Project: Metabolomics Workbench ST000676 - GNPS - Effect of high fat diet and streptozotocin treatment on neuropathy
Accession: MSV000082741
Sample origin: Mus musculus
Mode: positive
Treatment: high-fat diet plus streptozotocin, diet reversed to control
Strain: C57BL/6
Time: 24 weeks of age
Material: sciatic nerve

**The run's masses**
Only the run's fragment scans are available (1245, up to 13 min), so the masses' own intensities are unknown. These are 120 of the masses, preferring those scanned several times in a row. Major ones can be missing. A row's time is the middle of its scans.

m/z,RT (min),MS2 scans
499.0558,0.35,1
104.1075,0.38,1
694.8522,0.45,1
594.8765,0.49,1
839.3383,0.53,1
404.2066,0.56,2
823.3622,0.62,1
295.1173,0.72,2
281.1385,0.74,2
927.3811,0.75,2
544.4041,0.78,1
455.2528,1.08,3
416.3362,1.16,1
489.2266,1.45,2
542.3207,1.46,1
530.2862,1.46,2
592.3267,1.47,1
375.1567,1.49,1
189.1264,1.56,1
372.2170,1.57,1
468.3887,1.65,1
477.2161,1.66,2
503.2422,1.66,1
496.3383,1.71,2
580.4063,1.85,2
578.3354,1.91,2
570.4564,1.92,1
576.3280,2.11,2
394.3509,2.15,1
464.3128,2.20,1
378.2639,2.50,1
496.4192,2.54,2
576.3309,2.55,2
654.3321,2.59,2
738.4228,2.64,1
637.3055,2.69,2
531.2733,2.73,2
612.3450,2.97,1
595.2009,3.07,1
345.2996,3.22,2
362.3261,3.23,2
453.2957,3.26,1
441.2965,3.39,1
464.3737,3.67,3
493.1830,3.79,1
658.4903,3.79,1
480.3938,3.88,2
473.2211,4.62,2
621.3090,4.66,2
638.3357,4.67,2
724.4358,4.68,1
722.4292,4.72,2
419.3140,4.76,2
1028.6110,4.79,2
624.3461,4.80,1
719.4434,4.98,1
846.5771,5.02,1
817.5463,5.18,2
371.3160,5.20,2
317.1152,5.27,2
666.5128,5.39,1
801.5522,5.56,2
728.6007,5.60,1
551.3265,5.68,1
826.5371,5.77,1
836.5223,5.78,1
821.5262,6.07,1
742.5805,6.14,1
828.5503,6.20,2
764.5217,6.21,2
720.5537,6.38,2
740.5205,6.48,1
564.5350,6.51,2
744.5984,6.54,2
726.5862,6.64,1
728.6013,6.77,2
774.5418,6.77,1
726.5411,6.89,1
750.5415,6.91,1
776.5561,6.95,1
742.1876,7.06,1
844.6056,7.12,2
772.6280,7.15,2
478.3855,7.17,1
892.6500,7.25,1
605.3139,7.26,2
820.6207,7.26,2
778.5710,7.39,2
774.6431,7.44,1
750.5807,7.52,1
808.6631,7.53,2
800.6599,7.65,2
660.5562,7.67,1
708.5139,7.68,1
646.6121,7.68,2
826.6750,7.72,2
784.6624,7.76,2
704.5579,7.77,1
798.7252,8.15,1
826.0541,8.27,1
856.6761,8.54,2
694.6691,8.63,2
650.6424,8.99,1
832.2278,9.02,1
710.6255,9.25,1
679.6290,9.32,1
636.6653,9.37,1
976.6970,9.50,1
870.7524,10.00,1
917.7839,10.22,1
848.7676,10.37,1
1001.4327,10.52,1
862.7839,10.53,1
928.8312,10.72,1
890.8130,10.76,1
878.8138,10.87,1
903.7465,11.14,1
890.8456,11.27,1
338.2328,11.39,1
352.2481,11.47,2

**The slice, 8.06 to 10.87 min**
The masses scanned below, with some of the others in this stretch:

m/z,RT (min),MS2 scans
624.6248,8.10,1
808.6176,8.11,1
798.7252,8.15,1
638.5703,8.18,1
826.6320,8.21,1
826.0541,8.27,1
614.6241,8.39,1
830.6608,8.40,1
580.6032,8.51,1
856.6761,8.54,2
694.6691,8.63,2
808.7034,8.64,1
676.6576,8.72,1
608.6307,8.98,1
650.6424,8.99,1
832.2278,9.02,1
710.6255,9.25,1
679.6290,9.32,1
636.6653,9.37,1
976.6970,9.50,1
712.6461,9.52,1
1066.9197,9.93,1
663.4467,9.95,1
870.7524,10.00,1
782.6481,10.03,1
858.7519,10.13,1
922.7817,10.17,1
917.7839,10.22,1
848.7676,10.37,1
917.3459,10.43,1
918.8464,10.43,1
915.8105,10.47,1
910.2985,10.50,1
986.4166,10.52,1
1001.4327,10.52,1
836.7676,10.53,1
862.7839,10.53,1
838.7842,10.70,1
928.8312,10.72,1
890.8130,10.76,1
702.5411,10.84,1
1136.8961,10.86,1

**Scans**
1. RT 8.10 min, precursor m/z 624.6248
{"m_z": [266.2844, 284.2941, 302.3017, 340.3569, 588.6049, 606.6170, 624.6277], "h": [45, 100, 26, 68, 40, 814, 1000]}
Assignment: The ion is C40H82NO3+.
Peak assignments: m/z 266.2844 C18H36N+; m/z 284.2941 C18H38NO+; m/z 340.3569 C22H46NO+; m/z 588.6049 C40H78NO+; m/z 606.6170 C40H80NO2+; m/z 624.6277 C40H82NO3+ precursor

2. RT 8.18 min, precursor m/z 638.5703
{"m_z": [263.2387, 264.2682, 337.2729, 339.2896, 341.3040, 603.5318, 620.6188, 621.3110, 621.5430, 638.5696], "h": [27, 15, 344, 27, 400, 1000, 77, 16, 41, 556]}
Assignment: Lipid: DG 18:0_18:2 (C39H72O5, [M+NH4]+).
Peak assignments: m/z 337.2729 C21H37O3+; m/z 341.3040 C21H41O3+; m/z 603.5318 C39H71O4+; m/z 621.5430 C39H73O5+; m/z 638.5696 C39H76NO5+ precursor

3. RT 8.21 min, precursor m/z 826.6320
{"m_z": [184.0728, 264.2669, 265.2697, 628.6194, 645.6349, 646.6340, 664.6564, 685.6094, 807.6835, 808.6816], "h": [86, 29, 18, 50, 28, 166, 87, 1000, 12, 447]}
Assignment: The ion is C47H89NO8P+. Class: Glycerophospholipids.
Peak assignments: m/z 184.0728 C5H15NO4P+; m/z 664.6564 C43H86NO3+; m/z 685.6094 C45H81O4+

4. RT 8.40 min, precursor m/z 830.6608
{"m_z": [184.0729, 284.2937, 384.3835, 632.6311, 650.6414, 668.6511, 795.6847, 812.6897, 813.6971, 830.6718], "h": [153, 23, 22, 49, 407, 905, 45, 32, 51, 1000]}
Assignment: The ion is C47H93NO8P+.
Peak assignments: m/z 184.0729 C5H15NO4P+; m/z 632.6311 C42H82NO2+; m/z 650.6414 C42H84NO3+; m/z 668.6511 C42H86NO4+; m/z 830.6718 C47H93NO8P+ precursor

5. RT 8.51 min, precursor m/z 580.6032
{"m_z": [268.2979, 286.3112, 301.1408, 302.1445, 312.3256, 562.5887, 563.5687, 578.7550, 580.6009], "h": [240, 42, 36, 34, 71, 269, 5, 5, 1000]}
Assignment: Ion C38H78NO2+, likely [M+H]+ of C38H77NO2; structure open.
Candidates for C38H77NO2 [M+H]+, with the chance of each: N-[(2S,3R)-3-hydroxyoctadecan-2-yl]icosanamide, CCCCCCCCCCCCCCCCCCCC(=O)NC(C)C(O)CCCCCCCCCCCCCCC, p=0.29; N-(1-hydroxyoctadecan-2-yl)icosanamide, CCCCCCCCCCCCCCCCCCCC(=O)NC(CO)CCCCCCCCCCCCCCCC, p=0.10; not listed, p=0.61
Peak assignments: m/z 268.2979 C18H38N+; m/z 286.3112 C18H40NO+; m/z 312.3256 C20H42NO+; m/z 562.5887 C38H76NO+; m/z 580.6009 C38H78NO2+ precursor

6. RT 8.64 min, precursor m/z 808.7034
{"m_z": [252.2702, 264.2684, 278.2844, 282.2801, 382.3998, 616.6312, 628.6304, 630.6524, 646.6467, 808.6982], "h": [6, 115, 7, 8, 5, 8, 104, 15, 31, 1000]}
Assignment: Ion C49H94NO7+, likely [M+H-H2O]+ of C49H95NO8; structure open.
Peak assignments: m/z 264.2684 C18H34N+; m/z 278.2844 C19H36N+; m/z 282.2801 C18H36NO+; m/z 630.6524 C43H84NO+; m/z 646.6467 C43H84NO2+; m/z 808.6982 C49H94NO7+ precursor

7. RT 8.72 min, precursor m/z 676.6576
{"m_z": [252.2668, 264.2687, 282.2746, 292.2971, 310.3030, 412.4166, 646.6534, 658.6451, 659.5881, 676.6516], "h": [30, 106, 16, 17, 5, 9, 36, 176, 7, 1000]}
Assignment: [M+H]+ of C44H85NO3. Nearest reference: Cer 18:1;O2/26:1; the fit is partial.
Peak assignments: m/z 252.2668 C17H34N+; m/z 264.2687 C18H34N+; m/z 412.4166 C26H54NO2+; m/z 646.6534 C43H84NO2+; m/z 658.6451 C44H84NO2+; m/z 676.6516 C44H86NO3+ precursor

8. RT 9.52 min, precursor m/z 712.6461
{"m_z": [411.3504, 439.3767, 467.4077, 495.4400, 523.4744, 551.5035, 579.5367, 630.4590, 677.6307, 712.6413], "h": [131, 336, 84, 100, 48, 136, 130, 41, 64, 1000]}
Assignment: The ion is C43H86NO6+. Class: Glycerolipids.
Peak assignments: m/z 439.3767 C27H51O4+; m/z 467.4077 C29H55O4+; m/z 495.4400 C31H59O4+; m/z 523.4744 C33H63O4+; m/z 551.5035 C35H67O4+; m/z 712.6413 C43H86NO6+ precursor

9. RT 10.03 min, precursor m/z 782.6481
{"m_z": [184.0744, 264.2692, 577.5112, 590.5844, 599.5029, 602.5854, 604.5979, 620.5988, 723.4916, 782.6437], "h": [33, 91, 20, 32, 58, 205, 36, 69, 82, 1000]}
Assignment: Level 3: HexCer 18:1;O2/22:1 | C46H87NO8 | [M+H]+.
Peak assignments: m/z 264.2692 C18H34N+; m/z 590.5844 C39H76NO2+; m/z 602.5854 C40H76NO2+; m/z 604.5979 C40H78NO2+; m/z 620.5988 C40H78NO3+; m/z 782.6437 C46H88NO8+ precursor

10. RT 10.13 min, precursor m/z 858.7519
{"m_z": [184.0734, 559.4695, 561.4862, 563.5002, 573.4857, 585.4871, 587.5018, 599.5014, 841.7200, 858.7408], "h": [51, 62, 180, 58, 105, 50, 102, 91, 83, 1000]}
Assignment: The ion is C54H100NO6+.
Peak assignments: m/z 559.4695 C36H63O4+; m/z 561.4862 C36H65O4+; m/z 563.5002 C36H67O4+; m/z 573.4857 C37H65O4+; m/z 585.4871 C38H65O4+; m/z 587.5018 C38H67O4+; m/z 599.5014 C39H67O4+

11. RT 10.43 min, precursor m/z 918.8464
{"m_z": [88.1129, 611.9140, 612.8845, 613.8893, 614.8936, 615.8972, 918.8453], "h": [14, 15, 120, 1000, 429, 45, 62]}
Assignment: Ion formula probably C58H112NO6+. This scan alone may not settle the call. Some main peaks are unassigned, so the spectrum may be mixed.

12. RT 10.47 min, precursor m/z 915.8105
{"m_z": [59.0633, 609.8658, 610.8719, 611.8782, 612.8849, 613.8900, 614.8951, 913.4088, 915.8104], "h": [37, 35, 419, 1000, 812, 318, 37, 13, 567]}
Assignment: Ion formula probably C57H107N2O6+. Another ion of the same compound would help confirm this. Some main peaks are unassigned, so the spectrum may be mixed.

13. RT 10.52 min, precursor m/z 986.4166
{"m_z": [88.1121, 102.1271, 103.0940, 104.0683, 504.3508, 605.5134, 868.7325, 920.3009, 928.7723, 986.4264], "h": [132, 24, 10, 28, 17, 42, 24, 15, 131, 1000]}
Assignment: Small ions: 102.1271 C6H16N+, 88.1121 C5H14N+.

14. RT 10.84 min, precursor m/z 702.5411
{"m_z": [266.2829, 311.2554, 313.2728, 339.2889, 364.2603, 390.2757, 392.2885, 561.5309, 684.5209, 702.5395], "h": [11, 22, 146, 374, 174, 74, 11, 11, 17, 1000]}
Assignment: The ion is C39H77NO7P+.
Peak assignments: m/z 313.2728 C19H37O3+; m/z 339.2889 C21H39O3+; m/z 364.2603 C18H39NO4P+; m/z 390.2757 C20H41NO4P+; m/z 702.5395 C39H77NO7P+ precursor

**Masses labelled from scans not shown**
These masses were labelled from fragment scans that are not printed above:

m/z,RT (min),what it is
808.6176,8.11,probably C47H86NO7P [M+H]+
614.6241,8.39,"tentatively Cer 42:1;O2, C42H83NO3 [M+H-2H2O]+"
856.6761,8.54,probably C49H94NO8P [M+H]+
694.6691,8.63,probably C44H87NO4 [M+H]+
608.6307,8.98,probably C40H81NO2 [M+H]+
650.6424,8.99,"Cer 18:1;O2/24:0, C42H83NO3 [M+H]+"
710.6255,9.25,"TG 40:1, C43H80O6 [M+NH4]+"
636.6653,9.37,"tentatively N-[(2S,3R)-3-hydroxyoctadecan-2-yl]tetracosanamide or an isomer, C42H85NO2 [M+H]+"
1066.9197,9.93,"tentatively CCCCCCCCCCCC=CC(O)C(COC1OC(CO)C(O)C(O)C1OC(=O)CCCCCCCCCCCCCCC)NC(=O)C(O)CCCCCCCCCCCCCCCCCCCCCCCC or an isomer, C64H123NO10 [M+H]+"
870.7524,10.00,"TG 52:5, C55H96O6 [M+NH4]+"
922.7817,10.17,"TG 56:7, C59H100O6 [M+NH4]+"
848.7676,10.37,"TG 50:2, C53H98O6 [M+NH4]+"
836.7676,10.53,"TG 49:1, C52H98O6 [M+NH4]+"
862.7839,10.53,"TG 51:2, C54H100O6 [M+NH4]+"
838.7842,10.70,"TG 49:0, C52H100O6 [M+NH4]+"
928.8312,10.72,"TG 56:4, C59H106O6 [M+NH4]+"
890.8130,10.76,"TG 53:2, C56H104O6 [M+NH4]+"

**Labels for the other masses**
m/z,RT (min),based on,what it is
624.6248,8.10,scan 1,C40H82NO3+
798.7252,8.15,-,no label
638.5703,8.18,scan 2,"DG 18:0_18:2, C39H72O5 [M+NH4]+"
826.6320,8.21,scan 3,C47H89NO8P+
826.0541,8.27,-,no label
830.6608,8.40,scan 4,C47H93NO8P+
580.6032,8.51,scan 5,probably C38H77NO2 [M+H]+
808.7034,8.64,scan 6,probably C49H95NO8 [M+H-H2O]+
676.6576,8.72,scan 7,"tentatively Cer 18:1;O2/26:1 or an isomer, C44H85NO3 [M+H]+"
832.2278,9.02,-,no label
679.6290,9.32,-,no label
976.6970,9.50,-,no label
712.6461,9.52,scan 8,C43H86NO6+
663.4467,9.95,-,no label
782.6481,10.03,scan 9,"HexCer 18:1;O2/22:1, C46H87NO8 [M+H]+"
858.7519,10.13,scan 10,C54H100NO6+
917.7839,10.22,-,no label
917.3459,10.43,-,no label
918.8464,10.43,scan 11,tentatively C58H112NO6+ (the spectrum may be mixed)
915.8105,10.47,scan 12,tentatively C57H107N2O6+ (the spectrum may be mixed)
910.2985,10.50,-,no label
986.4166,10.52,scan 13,no label
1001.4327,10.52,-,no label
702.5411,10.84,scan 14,C39H77NO7P+
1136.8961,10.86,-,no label